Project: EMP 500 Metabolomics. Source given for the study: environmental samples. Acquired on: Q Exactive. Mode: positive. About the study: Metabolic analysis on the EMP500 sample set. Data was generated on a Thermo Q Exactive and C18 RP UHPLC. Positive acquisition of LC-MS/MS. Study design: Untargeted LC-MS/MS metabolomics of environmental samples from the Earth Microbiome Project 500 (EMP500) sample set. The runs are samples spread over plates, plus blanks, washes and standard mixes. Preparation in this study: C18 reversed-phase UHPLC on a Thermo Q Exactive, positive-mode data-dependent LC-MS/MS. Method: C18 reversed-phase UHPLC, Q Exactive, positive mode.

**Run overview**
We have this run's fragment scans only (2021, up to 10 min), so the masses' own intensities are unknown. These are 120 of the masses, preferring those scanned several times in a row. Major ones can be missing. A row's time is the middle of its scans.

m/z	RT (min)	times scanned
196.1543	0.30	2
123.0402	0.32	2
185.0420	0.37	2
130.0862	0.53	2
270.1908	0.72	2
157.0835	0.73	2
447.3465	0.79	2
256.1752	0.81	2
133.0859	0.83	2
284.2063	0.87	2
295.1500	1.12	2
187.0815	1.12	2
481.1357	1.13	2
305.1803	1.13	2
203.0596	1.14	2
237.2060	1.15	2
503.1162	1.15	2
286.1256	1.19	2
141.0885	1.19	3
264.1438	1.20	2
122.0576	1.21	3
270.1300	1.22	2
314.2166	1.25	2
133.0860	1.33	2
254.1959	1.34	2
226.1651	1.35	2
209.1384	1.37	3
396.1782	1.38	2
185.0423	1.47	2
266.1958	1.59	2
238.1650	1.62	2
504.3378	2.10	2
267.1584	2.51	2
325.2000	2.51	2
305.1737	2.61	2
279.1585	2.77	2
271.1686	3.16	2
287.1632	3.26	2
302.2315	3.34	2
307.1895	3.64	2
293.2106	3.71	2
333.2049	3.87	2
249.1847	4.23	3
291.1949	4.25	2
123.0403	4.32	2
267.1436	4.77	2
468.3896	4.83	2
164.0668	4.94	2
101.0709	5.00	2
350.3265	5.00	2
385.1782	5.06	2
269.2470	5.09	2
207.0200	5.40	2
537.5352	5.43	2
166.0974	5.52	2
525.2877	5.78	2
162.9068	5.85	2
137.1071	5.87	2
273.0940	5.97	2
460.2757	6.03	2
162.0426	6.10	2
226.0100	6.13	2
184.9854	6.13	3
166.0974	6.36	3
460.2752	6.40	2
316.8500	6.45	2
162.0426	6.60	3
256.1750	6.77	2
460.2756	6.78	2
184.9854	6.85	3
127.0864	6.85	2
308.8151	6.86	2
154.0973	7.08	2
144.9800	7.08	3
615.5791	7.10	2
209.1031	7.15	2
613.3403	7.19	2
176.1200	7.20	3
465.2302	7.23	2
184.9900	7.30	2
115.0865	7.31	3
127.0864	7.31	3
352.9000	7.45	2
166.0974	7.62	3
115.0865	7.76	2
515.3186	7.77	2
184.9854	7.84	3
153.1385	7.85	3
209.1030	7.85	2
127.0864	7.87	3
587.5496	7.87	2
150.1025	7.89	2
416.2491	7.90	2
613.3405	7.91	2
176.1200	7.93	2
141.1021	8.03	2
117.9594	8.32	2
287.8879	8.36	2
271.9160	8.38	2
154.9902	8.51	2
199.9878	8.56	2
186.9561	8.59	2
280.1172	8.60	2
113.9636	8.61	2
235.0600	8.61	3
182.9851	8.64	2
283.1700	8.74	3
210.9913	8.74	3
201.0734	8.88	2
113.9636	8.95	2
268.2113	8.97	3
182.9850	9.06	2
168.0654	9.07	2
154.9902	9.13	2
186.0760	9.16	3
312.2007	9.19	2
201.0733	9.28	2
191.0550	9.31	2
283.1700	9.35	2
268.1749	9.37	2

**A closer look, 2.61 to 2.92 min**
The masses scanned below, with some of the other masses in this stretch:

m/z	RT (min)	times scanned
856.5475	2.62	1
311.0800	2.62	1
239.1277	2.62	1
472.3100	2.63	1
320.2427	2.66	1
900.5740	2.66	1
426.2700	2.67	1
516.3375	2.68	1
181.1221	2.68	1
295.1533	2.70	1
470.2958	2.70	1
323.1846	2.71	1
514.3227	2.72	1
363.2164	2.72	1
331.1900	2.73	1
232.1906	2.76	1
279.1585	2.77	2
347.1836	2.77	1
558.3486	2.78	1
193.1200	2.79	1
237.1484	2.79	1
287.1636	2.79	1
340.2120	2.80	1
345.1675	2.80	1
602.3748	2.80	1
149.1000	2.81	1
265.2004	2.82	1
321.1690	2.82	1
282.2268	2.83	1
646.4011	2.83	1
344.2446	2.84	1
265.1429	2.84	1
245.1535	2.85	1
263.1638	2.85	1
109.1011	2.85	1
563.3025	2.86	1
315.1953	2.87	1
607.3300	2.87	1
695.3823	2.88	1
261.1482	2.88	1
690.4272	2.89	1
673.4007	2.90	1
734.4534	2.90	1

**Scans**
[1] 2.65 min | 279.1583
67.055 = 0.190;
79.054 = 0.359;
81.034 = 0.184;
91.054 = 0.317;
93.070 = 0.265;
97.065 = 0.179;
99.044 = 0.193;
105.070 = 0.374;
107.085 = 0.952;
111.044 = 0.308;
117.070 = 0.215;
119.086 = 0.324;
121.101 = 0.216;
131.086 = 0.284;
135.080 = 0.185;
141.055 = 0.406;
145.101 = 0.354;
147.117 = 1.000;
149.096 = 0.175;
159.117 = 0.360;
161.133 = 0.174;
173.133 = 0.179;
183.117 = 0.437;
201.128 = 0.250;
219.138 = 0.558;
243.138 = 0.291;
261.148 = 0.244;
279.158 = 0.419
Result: The ion is C16H23O4+. (p = 1.00).
Peak formulas, by exact mass:
  m/z 279.158 precursor
  m/z 261.148 C16H21O3+ loss of H2O
  m/z 243.138 C16H19O2+ loss of 2 H2O
  m/z 219.138 C14H19O2+ loss of C2H4O2
  m/z 201.128 C14H17O+ loss of C2H6O3
  m/z 183.117 C14H15+
  m/z 173.133 C13H17+
  m/z 161.133 C12H17+
  m/z 159.117 C12H15+
  m/z 149.096 C10H13O+
  m/z 147.117 C11H15+
  m/z 145.101 C11H13+
  m/z 141.055 C7H9O3+
  m/z 135.080 C9H11O+
  m/z 131.086 C10H11+
  m/z 121.101 C9H13+
  m/z 119.086 C9H11+
  m/z 117.070 C9H9+
  m/z 111.044 C6H7O2+
  m/z 107.085 C8H11+
  m/z 105.070 C8H9+
  m/z 99.044 C5H7O2+
  m/z 97.065 C6H9O+
  m/z 93.070 C7H9+
  m/z 91.054 C7H7+
  m/z 81.034 C5H5O+
  m/z 79.054 C6H7+
  m/z 67.055 C5H7+
Candidates for C16H22O4 [M+H]+, with the chance of each:
  0.16 7-oxobrefeldin A, CC1CCCC=CC2CC(=O)CC2C(O)C=CC(=O)O1
  0.84 something else

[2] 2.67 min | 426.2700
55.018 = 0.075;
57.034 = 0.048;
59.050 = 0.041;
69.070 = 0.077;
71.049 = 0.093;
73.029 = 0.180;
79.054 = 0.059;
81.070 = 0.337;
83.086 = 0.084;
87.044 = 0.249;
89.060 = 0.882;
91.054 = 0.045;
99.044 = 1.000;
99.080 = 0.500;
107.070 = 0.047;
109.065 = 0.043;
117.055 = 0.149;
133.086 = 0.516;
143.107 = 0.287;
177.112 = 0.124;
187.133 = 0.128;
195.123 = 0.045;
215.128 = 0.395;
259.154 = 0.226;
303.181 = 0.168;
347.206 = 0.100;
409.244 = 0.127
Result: C19H40NO9+; most likely C19H36O9 as [M+NH4]+. No structure assigned. (p = 0.97).
Peak formulas, by exact mass:
  m/z 409.244 C19H37O9+ loss of NH3
  m/z 347.206 C17H31O7+
  m/z 215.128 C11H19O4+
  m/z 195.123 C8H19O5+
  m/z 187.133 C10H19O3+
  m/z 177.112 C8H17O4+
  m/z 143.107 C8H15O2+
  m/z 117.055 C5H9O3+
  m/z 109.065 C7H9O+
  m/z 107.070 C4H11O3+
  m/z 99.080 C6H11O+
  m/z 99.044 C5H7O2+
  m/z 91.054 C7H7+
  m/z 89.060 C4H9O2+
  m/z 87.044 C4H7O2+
  m/z 83.086 C6H11+
  m/z 81.070 C6H9+
  m/z 79.054 C6H7+
  m/z 73.029 C3H5O2+
  m/z 71.049 C4H7O+
  m/z 69.070 C5H9+
  m/z 59.050 C3H7O+
  m/z 57.034 C3H5O+
  m/z 55.018 C3H3O+

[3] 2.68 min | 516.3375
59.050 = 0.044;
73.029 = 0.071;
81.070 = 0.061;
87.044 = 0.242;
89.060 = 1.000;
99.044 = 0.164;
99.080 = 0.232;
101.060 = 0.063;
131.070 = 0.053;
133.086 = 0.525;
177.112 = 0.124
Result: Tentative composition C23H50NO11+. (p = 0.67).
Peak formulas, by exact mass:
  m/z 177.112 C8H17O4+
  m/z 131.070 C6H11O3+
  m/z 101.060 C5H9O2+
  m/z 99.080 C6H11O+
  m/z 99.044 C5H7O2+
  m/z 89.060 C4H9O2+
  m/z 87.044 C4H7O2+
  m/z 81.070 C6H9+
  m/z 73.029 C3H5O2+
  m/z 59.050 C3H7O+
Candidates for C23H46O11 [M+NH4]+, with the chance of each:
  0.15 C=CCOCCOCCOCCOCCOCCOCCOCCOCCOCCOCCO
  0.07 C=C(C)OCCOCCOCCOCCOCCOCCOCCOCCOCCOCCO (in silico)
  0.78 something else

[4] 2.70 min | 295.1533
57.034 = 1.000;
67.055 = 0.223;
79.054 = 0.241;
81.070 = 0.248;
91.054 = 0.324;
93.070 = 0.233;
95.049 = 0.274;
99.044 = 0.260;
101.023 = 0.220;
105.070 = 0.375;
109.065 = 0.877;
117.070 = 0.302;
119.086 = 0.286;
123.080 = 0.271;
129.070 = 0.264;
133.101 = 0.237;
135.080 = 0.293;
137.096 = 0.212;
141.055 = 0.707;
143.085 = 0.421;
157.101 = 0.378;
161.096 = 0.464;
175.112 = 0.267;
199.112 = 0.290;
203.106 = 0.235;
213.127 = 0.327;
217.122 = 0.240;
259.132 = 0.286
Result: The ion is C16H23O5+. (p = 1.00).
Peak formulas, by exact mass:
  m/z 259.132 C16H19O3+ loss of 2 H2O
  m/z 217.122 C14H17O2+ loss of C2H6O3
  m/z 213.127 C15H17O+
  m/z 203.106 C13H15O2+ loss of C3H8O3
  m/z 199.112 C14H15O+
  m/z 175.112 C12H15O+
  m/z 161.096 C11H13O+
  m/z 157.101 C12H13+
  m/z 143.085 C11H11+
  m/z 141.055 C7H9O3+
  m/z 137.096 C9H13O+
  m/z 135.080 C9H11O+
  m/z 129.070 C10H9+
  m/z 123.080 C8H11O+
  m/z 119.086 C9H11+
  m/z 117.070 C9H9+
  m/z 109.065 C7H9O+
  m/z 105.070 C8H9+
  m/z 101.023 C4H5O3+
  m/z 99.044 C5H7O2+
  m/z 95.049 C6H7O+
  m/z 93.070 C7H9+
  m/z 91.054 C7H7+
  m/z 81.070 C6H9+
  m/z 79.054 C6H7+
  m/z 67.055 C5H7+
  m/z 57.034 C3H5O+

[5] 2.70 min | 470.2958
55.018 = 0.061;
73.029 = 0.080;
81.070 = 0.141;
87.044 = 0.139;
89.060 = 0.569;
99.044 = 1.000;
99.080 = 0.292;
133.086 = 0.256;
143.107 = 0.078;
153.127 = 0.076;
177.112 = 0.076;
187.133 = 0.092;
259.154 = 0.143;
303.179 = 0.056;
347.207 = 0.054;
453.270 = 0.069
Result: C21H44NO10+; most likely C21H40O10 as [M+NH4]+. No structure assigned. (p = 0.95).
Peak formulas, by exact mass:
  m/z 453.270 C21H41O10+ loss of NH3
  m/z 187.133 C10H19O3+
  m/z 177.112 C8H17O4+
  m/z 153.127 C10H17O+
  m/z 143.107 C8H15O2+
  m/z 99.080 C6H11O+
  m/z 99.044 C5H7O2+
  m/z 89.060 C4H9O2+
  m/z 87.044 C4H7O2+
  m/z 81.070 C6H9+
  m/z 73.029 C3H5O2+
  m/z 55.018 C3H3O+

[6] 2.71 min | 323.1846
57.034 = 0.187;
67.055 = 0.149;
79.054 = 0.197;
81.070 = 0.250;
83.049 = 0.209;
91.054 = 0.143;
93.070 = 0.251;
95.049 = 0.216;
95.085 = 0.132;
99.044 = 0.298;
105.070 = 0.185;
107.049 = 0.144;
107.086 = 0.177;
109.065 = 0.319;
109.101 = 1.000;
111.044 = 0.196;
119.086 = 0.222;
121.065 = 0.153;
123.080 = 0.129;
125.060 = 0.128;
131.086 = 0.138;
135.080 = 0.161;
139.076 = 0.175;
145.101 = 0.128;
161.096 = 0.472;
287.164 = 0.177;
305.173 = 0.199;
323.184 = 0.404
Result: The ion is C18H27O5+. (p = 0.97).
Peak formulas, by exact mass:
  m/z 323.184 precursor
  m/z 305.173 C18H25O4+ loss of H2O
  m/z 287.164 C18H23O3+ loss of 2 H2O
  m/z 161.096 C11H13O+
  m/z 145.101 C11H13+
  m/z 139.076 C8H11O2+
  m/z 135.080 C9H11O+
  m/z 131.086 C10H11+
  m/z 125.060 C7H9O2+
  m/z 123.080 C8H11O+
  m/z 121.065 C8H9O+
  m/z 119.086 C9H11+
  m/z 111.044 C6H7O2+
  m/z 109.101 C8H13+
  m/z 109.065 C7H9O+
  m/z 107.086 C8H11+
  m/z 107.049 C7H7O+
  m/z 105.070 C8H9+
  m/z 99.044 C5H7O2+
  m/z 95.085 C7H11+
  m/z 95.049 C6H7O+
  m/z 93.070 C7H9+
  m/z 91.054 C7H7+
  m/z 83.049 C5H7O+
  m/z 81.070 C6H9+
  m/z 79.054 C6H7+
  m/z 67.055 C5H7+
  m/z 57.034 C3H5O+

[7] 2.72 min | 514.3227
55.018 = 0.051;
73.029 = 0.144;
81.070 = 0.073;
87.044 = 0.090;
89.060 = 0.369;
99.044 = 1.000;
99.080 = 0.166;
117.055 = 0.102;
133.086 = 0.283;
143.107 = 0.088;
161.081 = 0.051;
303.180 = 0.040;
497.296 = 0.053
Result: C23H48NO11+; most likely C23H44O11 as [M+NH4]+. No structure assigned. (p = 0.95).
Peak formulas, by exact mass:
  m/z 497.296 C23H45O11+ loss of NH3
  m/z 161.081 C7H13O4+
  m/z 143.107 C8H15O2+
  m/z 117.055 C5H9O3+
  m/z 99.080 C6H11O+
  m/z 99.044 C5H7O2+
  m/z 89.060 C4H9O2+
  m/z 87.044 C4H7O2+
  m/z 81.070 C6H9+
  m/z 73.029 C3H5O2+
  m/z 55.018 C3H3O+

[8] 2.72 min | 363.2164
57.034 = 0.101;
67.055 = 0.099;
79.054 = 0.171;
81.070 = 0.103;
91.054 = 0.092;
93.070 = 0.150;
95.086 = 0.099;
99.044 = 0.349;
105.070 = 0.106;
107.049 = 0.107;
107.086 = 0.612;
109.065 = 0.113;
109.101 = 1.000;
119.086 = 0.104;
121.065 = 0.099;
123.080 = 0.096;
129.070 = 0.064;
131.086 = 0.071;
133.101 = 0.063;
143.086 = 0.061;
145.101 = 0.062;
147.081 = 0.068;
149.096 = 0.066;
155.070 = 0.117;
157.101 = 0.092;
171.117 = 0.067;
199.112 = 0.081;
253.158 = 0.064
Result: The ion is C21H31O5+. (p = 1.00).
Peak formulas, by exact mass:
  m/z 253.158 C18H21O+
  m/z 199.112 C14H15O+
  m/z 171.117 C13H15+
  m/z 157.101 C12H13+
  m/z 155.070 C8H11O3+
  m/z 149.096 C10H13O+
  m/z 147.081 C10H11O+
  m/z 145.101 C11H13+
  m/z 143.086 C11H11+
  m/z 131.086 C10H11+
  m/z 129.070 C10H9+
  m/z 123.080 C8H11O+
  m/z 121.065 C8H9O+
  m/z 119.086 C9H11+
  m/z 109.101 C8H13+
  m/z 109.065 C7H9O+
  m/z 107.086 C8H11+
  m/z 107.049 C7H7O+
  m/z 105.070 C8H9+
  m/z 99.044 C5H7O2+
  m/z 95.086 C7H11+
  m/z 93.070 C7H9+
  m/z 91.054 C7H7+
  m/z 81.070 C6H9+
  m/z 79.054 C6H7+
  m/z 67.055 C5H7+
  m/z 57.034 C3H5O+

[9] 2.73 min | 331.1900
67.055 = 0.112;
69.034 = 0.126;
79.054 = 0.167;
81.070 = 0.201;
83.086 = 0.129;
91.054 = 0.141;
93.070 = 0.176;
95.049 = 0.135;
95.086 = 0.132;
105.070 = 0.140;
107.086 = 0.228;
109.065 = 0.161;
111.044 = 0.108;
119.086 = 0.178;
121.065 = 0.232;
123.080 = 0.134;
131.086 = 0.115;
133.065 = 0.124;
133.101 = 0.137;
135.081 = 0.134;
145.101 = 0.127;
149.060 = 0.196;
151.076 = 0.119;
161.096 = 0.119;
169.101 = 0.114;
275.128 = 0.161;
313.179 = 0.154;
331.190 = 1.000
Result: The ion is C20H27O4+. (p = 1.00).
Peak formulas, by exact mass:
  m/z 331.190 precursor
  m/z 313.179 C20H25O3+ loss of H2O
  m/z 275.128 C16H19O4+ loss of C4H8
  m/z 169.101 C13H13+
  m/z 161.096 C11H13O+
  m/z 151.076 C9H11O2+
  m/z 149.060 C9H9O2+
  m/z 145.101 C11H13+
  m/z 135.081 C9H11O+
  m/z 133.065 C9H9O+
  m/z 131.086 C10H11+
  m/z 123.080 C8H11O+
  m/z 121.065 C8H9O+
  m/z 119.086 C9H11+
  m/z 111.044 C6H7O2+
  m/z 109.065 C7H9O+
  m/z 107.086 C8H11+
  m/z 105.070 C8H9+
  m/z 95.086 C7H11+
  m/z 95.049 C6H7O+
  m/z 93.070 C7H9+
  m/z 91.054 C7H7+
  m/z 83.086 C6H11+
  m/z 81.070 C6H9+
  m/z 79.054 C6H7+
  m/z 69.034 C4H5O+
  m/z 67.055 C5H7+

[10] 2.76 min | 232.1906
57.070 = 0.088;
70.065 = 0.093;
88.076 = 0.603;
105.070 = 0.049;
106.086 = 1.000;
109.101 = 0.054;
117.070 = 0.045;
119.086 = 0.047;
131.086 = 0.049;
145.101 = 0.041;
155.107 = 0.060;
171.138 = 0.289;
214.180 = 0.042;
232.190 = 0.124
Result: Likely N,N-bis(2-hydroxyethyl)octanamide, CCCCCCCC(=O)N(CCO)CCO (C12H25NO3, [M+H]+). (p = 0.75).
Peak formulas, by exact mass:
  m/z 232.190 precursor
  m/z 214.180 C12H24NO2+ loss of H2O
  m/z 171.138 C10H19O2+ loss of C2H7NO
  m/z 155.107 C9H15O2+
  m/z 119.086 C9H11+
  m/z 117.070 C9H9+
  m/z 109.101 C8H13+
  m/z 106.086 C4H12NO2+ from *N(CCO)CCO
  m/z 105.070 C8H9+
  m/z 88.076 C4H10NO+
  m/z 70.065 C4H8N+
  m/z 57.070 C4H9+ from *CCCC
Candidates for C12H25NO3 [M+H]+, with the chance of each:
  0.75 N,N-bis(2-hydroxyethyl)octanamide, CCCCCCCC(=O)N(CCO)CCO
  0.25 something else

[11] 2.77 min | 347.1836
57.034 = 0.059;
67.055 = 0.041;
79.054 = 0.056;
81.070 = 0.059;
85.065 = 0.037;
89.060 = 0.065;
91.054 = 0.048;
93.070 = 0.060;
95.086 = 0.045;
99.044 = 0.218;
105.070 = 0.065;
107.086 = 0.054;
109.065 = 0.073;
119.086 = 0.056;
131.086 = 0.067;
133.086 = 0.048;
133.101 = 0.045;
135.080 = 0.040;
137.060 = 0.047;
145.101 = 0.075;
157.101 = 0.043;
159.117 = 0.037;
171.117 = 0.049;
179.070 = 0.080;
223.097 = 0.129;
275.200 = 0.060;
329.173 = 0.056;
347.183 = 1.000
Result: Tentative composition C20H27O5+. (p = 0.81).
Peak formulas, by exact mass:
  m/z 347.183 precursor
  m/z 329.173 C20H25O4+ loss of H2O
  m/z 275.200 C18H27O2+ loss of C2O3
  m/z 223.097 C12H15O4+
  m/z 179.070 C10H11O3+
  m/z 171.117 C13H15+
  m/z 159.117 C12H15+
  m/z 157.101 C12H13+
  m/z 145.101 C11H13+
  m/z 137.060 C8H9O2+
  m/z 135.080 C9H11O+
  m/z 131.086 C10H11+
  m/z 119.086 C9H11+
  m/z 109.065 C7H9O+
  m/z 107.086 C8H11+
  m/z 105.070 C8H9+
  m/z 99.044 C5H7O2+
  m/z 95.086 C7H11+
  m/z 93.070 C7H9+
  m/z 91.054 C7H7+
  m/z 85.065 C5H9O+
  m/z 81.070 C6H9+
  m/z 79.054 C6H7+
  m/z 67.055 C5H7+
  m/z 57.034 C3H5O+

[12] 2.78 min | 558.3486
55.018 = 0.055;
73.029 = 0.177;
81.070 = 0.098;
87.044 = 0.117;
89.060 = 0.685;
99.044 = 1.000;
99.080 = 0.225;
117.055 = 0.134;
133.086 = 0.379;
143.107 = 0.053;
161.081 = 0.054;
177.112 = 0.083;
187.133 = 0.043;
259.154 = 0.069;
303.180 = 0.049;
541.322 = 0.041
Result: C25H52NO12+; most likely C25H48O12 as [M+NH4]+. No structure assigned. (p = 0.97).
Peak formulas, by exact mass:
  m/z 541.322 C25H49O12+ loss of NH3
  m/z 303.180 C15H27O6+
  m/z 259.154 C13H23O5+
  m/z 187.133 C10H19O3+
  m/z 177.112 C8H17O4+
  m/z 161.081 C7H13O4+
  m/z 143.107 C8H15O2+
  m/z 117.055 C5H9O3+
  m/z 99.080 C6H11O+
  m/z 99.044 C5H7O2+
  m/z 89.060 C4H9O2+
  m/z 87.044 C4H7O2+
  m/z 81.070 C6H9+
  m/z 73.029 C3H5O2+
  m/z 55.018 C3H3O+

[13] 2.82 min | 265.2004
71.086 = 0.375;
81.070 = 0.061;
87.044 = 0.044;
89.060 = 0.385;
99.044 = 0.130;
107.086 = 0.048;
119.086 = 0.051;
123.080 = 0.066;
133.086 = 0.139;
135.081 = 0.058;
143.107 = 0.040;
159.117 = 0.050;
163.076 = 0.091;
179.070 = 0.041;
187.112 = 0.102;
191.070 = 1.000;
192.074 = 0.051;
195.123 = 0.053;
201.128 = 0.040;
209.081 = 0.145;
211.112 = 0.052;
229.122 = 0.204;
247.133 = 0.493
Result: The ion is C13H29O5+. This scan alone may not settle the call. Some main peaks are unassigned, so the spectrum may be mixed.

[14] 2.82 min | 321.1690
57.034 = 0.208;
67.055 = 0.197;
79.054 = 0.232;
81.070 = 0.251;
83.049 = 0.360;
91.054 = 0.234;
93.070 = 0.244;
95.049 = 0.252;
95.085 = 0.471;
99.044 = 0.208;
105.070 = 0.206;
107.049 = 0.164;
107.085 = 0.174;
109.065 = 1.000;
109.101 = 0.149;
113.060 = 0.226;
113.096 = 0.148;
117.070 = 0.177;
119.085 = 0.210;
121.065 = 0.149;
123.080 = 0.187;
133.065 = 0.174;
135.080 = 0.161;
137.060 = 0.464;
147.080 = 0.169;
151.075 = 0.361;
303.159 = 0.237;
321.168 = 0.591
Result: The ion is C18H25O5+. (p = 0.99).
Peak formulas, by exact mass:
  m/z 321.168 precursor
  m/z 303.159 C18H23O4+ loss of H2O
  m/z 151.075 C9H11O2+
  m/z 147.080 C10H11O+
  m/z 137.060 C8H9O2+
  m/z 135.080 C9H11O+
  m/z 133.065 C9H9O+
  m/z 123.080 C8H11O+
  m/z 121.065 C8H9O+
  m/z 119.085 C9H11+
  m/z 117.070 C9H9+
  m/z 113.096 C7H13O+
  m/z 113.060 C6H9O2+
  m/z 109.101 C8H13+
  m/z 109.065 C7H9O+
  m/z 107.085 C8H11+
  m/z 107.049 C7H7O+
  m/z 105.070 C8H9+
  m/z 99.044 C5H7O2+
  m/z 95.085 C7H11+
  m/z 95.049 C6H7O+
  m/z 93.070 C7H9+
  m/z 91.054 C7H7+
  m/z 83.049 C5H7O+
  m/z 81.070 C6H9+
  m/z 79.054 C6H7+
  m/z 67.055 C5H7+
  m/z 57.034 C3H5O+

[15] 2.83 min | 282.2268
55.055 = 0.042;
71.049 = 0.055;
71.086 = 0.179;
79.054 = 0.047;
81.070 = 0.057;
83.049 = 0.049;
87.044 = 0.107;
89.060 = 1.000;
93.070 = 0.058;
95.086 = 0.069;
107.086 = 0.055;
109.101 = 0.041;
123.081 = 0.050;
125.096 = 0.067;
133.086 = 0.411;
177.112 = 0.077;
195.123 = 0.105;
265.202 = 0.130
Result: C13H32NO5+; most likely C13H28O5 as [M+NH4]+. No structure assigned. (p = 0.94).
Peak formulas, by exact mass:
  m/z 265.202 C13H29O5+ loss of NH3
  m/z 195.123 C8H19O5+ loss of C5H13N
  m/z 125.096 C8H13O+
  m/z 123.081 C8H11O+
  m/z 109.101 C8H13+
  m/z 107.086 C8H11+
  m/z 95.086 C7H11+
  m/z 93.070 C7H9+
  m/z 89.060 C4H9O2+
  m/z 87.044 C4H7O2+
  m/z 83.049 C5H7O+
  m/z 81.070 C6H9+
  m/z 79.054 C6H7+
  m/z 71.086 C5H11+
  m/z 71.049 C4H7O+
  m/z 55.055 C4H7+

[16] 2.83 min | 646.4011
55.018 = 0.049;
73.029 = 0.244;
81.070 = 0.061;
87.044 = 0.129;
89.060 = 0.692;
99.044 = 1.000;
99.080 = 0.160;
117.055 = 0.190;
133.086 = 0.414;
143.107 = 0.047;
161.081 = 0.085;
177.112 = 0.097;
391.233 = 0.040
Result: C29H60NO14+; most likely C29H56O14 as [M+NH4]+. No structure assigned. (p = 0.97).
Peak formulas, by exact mass:
  m/z 177.112 C8H17O4+
  m/z 161.081 C7H13O4+
  m/z 143.107 C8H15O2+
  m/z 117.055 C5H9O3+
  m/z 99.080 C6H11O+
  m/z 99.044 C5H7O2+
  m/z 89.060 C4H9O2+
  m/z 87.044 C4H7O2+
  m/z 81.070 C6H9+
  m/z 73.029 C3H5O2+
  m/z 55.018 C3H3O+
Candidates for C29H56O14 [M+NH4]+, with the chance of each:
  0.21 C#CCOCCOCCOCCOCCOCCOCCOCCOCCOCCOCCOCCOCCOCCO
  0.79 something else

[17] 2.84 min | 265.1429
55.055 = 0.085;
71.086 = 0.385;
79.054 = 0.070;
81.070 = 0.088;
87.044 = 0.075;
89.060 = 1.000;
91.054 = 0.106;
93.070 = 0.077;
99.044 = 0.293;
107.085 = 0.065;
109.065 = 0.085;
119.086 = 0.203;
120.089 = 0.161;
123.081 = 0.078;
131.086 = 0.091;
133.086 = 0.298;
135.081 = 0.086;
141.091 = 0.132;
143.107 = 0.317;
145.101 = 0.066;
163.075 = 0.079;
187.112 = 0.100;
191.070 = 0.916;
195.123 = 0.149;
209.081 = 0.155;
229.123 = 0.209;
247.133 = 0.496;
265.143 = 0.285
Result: The ion is C15H21O4+. (p = 1.00).
Peak formulas, by exact mass:
  m/z 265.143 precursor
  m/z 247.133 C15H19O3+ loss of H2O
  m/z 229.123 C15H17O2+ loss of 2 H2O
  m/z 209.081 C11H13O4+ loss of C4H8
  m/z 191.070 C11H11O3+ loss of C4H10O
  m/z 187.112 C13H15O+ loss of C2H6O3
  m/z 163.075 C10H11O2+
  m/z 145.101 C11H13+
  m/z 143.107 C8H15O2+
  m/z 141.091 C8H13O2+
  m/z 135.081 C9H11O+
  m/z 131.086 C10H11+
  m/z 123.081 C8H11O+
  m/z 119.086 C9H11+
  m/z 109.065 C7H9O+
  m/z 107.085 C8H11+
  m/z 99.044 C5H7O2+
  m/z 93.070 C7H9+
  m/z 91.054 C7H7+
  m/z 87.044 C4H7O2+
  m/z 81.070 C6H9+
  m/z 79.054 C6H7+
  m/z 71.086 C5H11+
  m/z 55.055 C4H7+

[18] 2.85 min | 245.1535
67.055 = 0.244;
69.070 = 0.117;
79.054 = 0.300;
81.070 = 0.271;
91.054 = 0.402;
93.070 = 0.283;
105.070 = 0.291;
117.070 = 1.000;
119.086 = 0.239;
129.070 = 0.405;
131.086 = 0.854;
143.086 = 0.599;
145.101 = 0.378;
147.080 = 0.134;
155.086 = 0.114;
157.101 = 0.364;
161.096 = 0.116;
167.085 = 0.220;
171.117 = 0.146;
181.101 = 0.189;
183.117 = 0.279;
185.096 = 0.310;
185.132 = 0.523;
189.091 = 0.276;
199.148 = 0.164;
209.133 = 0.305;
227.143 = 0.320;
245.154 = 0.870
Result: The ion is C16H21O2+. (p = 1.00).
Peak formulas, by exact mass:
  m/z 245.154 precursor
  m/z 227.143 C16H19O+ loss of H2O
  m/z 209.133 C16H17+ loss of 2 H2O
  m/z 199.148 C15H19+ loss of CH2O2
  m/z 189.091 C12H13O2+ loss of C4H8
  m/z 185.132 C14H17+ loss of C2H4O2
  m/z 185.096 C13H13O+ loss of C3H8O
  m/z 183.117 C14H15+ loss of C2H6O2
  m/z 181.101 C14H13+
  m/z 171.117 C13H15+ loss of C3H6O2
  m/z 167.085 C13H11+
  m/z 161.096 C11H13O+ loss of C5H8O
  m/z 157.101 C12H13+ loss of C4H8O2
  m/z 155.086 C12H11+ loss of C4H10O2
  m/z 147.080 C10H11O+ loss of C6H10O
  m/z 145.101 C11H13+
  m/z 143.086 C11H11+
  m/z 131.086 C10H11+
  m/z 129.070 C10H9+
  m/z 119.086 C9H11+
  m/z 117.070 C9H9+
  m/z 105.070 C8H9+
  m/z 93.070 C7H9+
  m/z 91.054 C7H7+
  m/z 81.070 C6H9+
  m/z 79.054 C6H7+
  m/z 69.070 C5H9+
  m/z 67.055 C5H7+

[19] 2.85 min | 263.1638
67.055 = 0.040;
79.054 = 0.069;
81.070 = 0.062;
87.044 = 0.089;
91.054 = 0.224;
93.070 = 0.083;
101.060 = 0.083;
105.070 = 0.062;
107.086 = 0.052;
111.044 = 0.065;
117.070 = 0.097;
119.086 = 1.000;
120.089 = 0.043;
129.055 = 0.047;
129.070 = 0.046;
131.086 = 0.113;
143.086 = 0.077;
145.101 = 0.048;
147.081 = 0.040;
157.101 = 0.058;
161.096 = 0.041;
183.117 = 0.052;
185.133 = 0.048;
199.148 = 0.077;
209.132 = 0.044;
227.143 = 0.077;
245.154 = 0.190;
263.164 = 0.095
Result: The ion is C16H23O3+. (p = 1.00).
Peak formulas, by exact mass:
  m/z 263.164 precursor
  m/z 245.154 C16H21O2+ loss of H2O
  m/z 227.143 C16H19O+ loss of 2 H2O
  m/z 209.132 C16H17+ loss of 3 H2O
  m/z 199.148 C15H19+ loss of CH2O2 + H2O
  m/z 185.133 C14H17+ loss of C2H6O3
  m/z 183.117 C14H15+
  m/z 161.096 C11H13O+
  m/z 157.101 C12H13+
  m/z 147.081 C10H11O+
  m/z 145.101 C11H13+
  m/z 143.086 C11H11+
  m/z 131.086 C10H11+
  m/z 129.070 C10H9+
  m/z 129.055 C6H9O3+
  m/z 119.086 C9H11+
  m/z 117.070 C9H9+
  m/z 111.044 C6H7O2+
  m/z 107.086 C8H11+
  m/z 105.070 C8H9+
  m/z 101.060 C5H9O2+
  m/z 93.070 C7H9+
  m/z 91.054 C7H7+
  m/z 87.044 C4H7O2+
  m/z 81.070 C6H9+
  m/z 79.054 C6H7+
  m/z 67.055 C5H7+

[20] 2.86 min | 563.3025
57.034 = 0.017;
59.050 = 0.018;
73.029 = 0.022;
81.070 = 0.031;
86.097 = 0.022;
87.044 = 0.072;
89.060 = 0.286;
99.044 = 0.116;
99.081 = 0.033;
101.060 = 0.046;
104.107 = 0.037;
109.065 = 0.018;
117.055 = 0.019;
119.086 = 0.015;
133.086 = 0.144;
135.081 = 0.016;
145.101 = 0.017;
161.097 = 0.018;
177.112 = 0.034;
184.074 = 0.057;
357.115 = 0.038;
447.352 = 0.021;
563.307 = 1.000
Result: Comes out with scan 12, and together they fit one molecule, C25H48O12, as [M+NH4]+ there and [M+Na]+ here. So this ion is probably C25H48NaO12+.
Peak formulas, by exact mass:
  m/z 563.307 precursor
  m/z 177.112 C8H17O4+
  m/z 161.097 C11H13O+
  m/z 145.101 C11H13+
  m/z 135.081 C9H11O+
  m/z 119.086 C9H11+
  m/z 117.055 C5H9O3+
  m/z 109.065 C7H9O+
  m/z 101.060 C5H9O2+
  m/z 99.081 C6H11O+
  m/z 99.044 C5H7O2+
  m/z 89.060 C4H9O2+
  m/z 87.044 C4H7O2+
  m/z 81.070 C6H9+
  m/z 73.029 C3H5O2+
  m/z 59.050 C3H7O+
  m/z 57.034 C3H5O+

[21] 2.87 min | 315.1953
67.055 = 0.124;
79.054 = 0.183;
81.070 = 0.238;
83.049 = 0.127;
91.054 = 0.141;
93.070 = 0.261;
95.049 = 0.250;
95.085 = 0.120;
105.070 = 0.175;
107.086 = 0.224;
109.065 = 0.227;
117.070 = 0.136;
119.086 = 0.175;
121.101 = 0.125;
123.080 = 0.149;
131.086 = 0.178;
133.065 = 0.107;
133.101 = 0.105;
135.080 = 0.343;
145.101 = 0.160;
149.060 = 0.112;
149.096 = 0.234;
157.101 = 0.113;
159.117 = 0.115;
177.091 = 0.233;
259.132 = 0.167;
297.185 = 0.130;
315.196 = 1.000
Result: The ion is C20H27O3+. (p = 0.99).
Peak formulas, by exact mass:
  m/z 315.196 precursor
  m/z 297.185 C20H25O2+ loss of H2O
  m/z 259.132 C16H19O3+ loss of C4H8
  m/z 177.091 C11H13O2+
  m/z 159.117 C12H15+
  m/z 157.101 C12H13+
  m/z 149.096 C10H13O+
  m/z 149.060 C9H9O2+
  m/z 145.101 C11H13+
  m/z 135.080 C9H11O+
  m/z 133.065 C9H9O+
  m/z 131.086 C10H11+
  m/z 123.080 C8H11O+
  m/z 121.101 C9H13+
  m/z 119.086 C9H11+
  m/z 117.070 C9H9+
  m/z 109.065 C7H9O+
  m/z 107.086 C8H11+
  m/z 105.070 C8H9+
  m/z 95.085 C7H11+
  m/z 95.049 C6H7O+
  m/z 93.070 C7H9+
  m/z 91.054 C7H7+
  m/z 83.049 C5H7O+
  m/z 81.070 C6H9+
  m/z 79.054 C6H7+
  m/z 67.055 C5H7+

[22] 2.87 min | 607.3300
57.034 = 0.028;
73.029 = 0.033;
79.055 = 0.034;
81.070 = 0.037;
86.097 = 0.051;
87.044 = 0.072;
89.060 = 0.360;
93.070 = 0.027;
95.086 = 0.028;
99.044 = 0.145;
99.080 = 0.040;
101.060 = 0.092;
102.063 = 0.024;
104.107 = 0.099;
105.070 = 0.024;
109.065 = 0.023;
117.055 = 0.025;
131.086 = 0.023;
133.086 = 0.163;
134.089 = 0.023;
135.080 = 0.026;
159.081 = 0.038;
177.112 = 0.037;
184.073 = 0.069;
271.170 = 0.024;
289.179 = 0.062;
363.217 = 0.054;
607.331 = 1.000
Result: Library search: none. Formula: undetermined. By mass alone: 131.086 C10H11+, 117.055 C5H9O3+, 105.070 C8H9+, 104.107 C5H14NO+, 101.060 C5H9O2+, 99.044 C5H7O2+, 95.086 C7H11+, 93.070 C7H9+, 89.060 C4H9O2+, 87.044 C4H7O2+, 86.097 C5H12N+, 81.070 C6H9+, 79.055 C6H7+, 73.029 C3H5O2+, 57.034 C3H5O+. Commonly read as 104.107 (choline), 89.060 (polyethylene glycol unit), though other structures fit.

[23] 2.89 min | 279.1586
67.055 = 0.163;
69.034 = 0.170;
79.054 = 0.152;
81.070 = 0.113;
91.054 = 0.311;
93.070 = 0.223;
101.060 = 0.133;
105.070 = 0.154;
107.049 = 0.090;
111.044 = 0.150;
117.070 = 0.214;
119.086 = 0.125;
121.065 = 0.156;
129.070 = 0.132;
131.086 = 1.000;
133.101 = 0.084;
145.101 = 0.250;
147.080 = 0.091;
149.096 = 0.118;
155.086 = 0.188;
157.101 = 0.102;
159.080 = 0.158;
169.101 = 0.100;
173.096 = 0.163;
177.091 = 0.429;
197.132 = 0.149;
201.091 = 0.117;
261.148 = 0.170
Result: The ion is C16H23O4+. (p = 1.00).
Peak formulas, by exact mass:
  m/z 261.148 C16H21O3+ loss of H2O
  m/z 201.091 C13H13O2+
  m/z 197.132 C15H17+
  m/z 177.091 C11H13O2+
  m/z 173.096 C12H13O+
  m/z 169.101 C13H13+
  m/z 159.080 C11H11O+
  m/z 157.101 C12H13+
  m/z 149.096 C10H13O+
  m/z 147.080 C10H11O+
  m/z 145.101 C11H13+
  m/z 131.086 C10H11+
  m/z 129.070 C10H9+
  m/z 121.065 C8H9O+
  m/z 119.086 C9H11+
  m/z 117.070 C9H9+
  m/z 111.044 C6H7O2+
  m/z 107.049 C7H7O+
  m/z 105.070 C8H9+
  m/z 101.060 C5H9O2+
  m/z 93.070 C7H9+
  m/z 91.054 C7H7+
  m/z 81.070 C6H9+
  m/z 79.054 C6H7+
  m/z 69.034 C4H5O+
  m/z 67.055 C5H7+

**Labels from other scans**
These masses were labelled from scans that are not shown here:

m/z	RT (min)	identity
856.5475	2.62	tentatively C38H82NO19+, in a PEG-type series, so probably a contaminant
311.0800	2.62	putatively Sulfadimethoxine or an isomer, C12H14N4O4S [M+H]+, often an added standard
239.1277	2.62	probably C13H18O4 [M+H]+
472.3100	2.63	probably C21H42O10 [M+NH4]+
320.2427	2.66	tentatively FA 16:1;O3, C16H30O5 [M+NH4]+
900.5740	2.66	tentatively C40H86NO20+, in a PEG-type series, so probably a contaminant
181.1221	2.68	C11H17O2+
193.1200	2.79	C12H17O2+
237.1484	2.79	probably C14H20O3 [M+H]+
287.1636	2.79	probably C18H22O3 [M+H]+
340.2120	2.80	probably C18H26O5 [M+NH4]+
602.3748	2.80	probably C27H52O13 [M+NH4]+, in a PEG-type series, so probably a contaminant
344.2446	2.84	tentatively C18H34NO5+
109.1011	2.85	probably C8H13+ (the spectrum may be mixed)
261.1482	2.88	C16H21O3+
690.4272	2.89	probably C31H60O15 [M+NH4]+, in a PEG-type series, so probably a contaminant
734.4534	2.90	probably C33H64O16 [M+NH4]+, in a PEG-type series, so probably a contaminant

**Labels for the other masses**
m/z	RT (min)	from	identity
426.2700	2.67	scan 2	probably C19H36O9 [M+NH4]+, in a PEG-type series, so probably a contaminant
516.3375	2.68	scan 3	tentatively C23H50NO11+
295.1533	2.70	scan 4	C16H23O5+
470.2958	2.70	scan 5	probably C21H40O10 [M+NH4]+, in a PEG-type series, so probably a contaminant
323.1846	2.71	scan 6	C18H27O5+
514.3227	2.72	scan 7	probably C23H44O11 [M+NH4]+, in a PEG-type series, so probably a contaminant
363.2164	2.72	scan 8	C21H31O5+
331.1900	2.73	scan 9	C20H27O4+
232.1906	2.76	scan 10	likely N,N-bis(2-hydroxyethyl)octanamide, C12H25NO3 [M+H]+, usually a lab contaminant
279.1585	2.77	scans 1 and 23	C16H23O4+
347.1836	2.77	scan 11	tentatively C20H27O5+
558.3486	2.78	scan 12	probably C25H48O12 [M+NH4]+, in a PEG-type series, so probably a contaminant
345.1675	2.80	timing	probably [M+Na]+ of the molecule that gives 340.2120 (C18H26O5)
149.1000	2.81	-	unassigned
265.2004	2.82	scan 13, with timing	probably [M+H]+ of the molecule that gives 282.2268 (C13H28O5)
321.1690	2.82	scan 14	C18H25O5+
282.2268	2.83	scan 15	probably C13H28O5 [M+NH4]+
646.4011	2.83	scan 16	probably C29H56O14 [M+NH4]+, in a PEG-type series, so probably a contaminant
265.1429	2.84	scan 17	C15H21O4+
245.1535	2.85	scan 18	C16H21O2+
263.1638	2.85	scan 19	C16H23O3+
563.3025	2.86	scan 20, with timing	probably [M+Na]+ of the molecule that gives 558.3486 (C25H48O12), in a PEG-type series, so probably a contaminant
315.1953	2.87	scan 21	C20H27O3+
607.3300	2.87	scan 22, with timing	probably [M+Na]+ of the molecule that gives 602.3748 (C27H52O13), in a PEG-type series, so probably a contaminant
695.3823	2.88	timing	probably [M+Na]+ of the molecule that gives 690.4272 (C31H60O15), in a PEG-type series, so probably a contaminant
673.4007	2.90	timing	probably [M+H]+ of the molecule that gives 690.4272 (C31H60O15), in a PEG-type series, so probably a contaminant

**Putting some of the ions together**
- At 2.78 min, 2 masses probably come from one molecule, C25H48O12, in a PEG-type series, so probably a contaminant: 558.3486 [M+NH4]+ and 563.3025 [M+Na]+.
- At 2.80 min, 2 masses probably come from one molecule, C18H26O5: 340.2120 [M+NH4]+ and 345.1675 [M+Na]+.
- At 2.80 min, 2 masses probably come from one molecule, C27H52O13, in a PEG-type series, so probably a contaminant: 602.3748 [M+NH4]+ and 607.3300 [M+Na]+.
- At 2.83 min, 2 masses probably come from one molecule, C13H28O5: 282.2268 [M+NH4]+ and 265.2004 [M+H]+.
- At 2.89 min, 3 masses probably come from one molecule, C31H60O15, in a PEG-type series, so probably a contaminant: 690.4272 [M+NH4]+, 673.4007 [M+H]+ and 695.3823 [M+Na]+.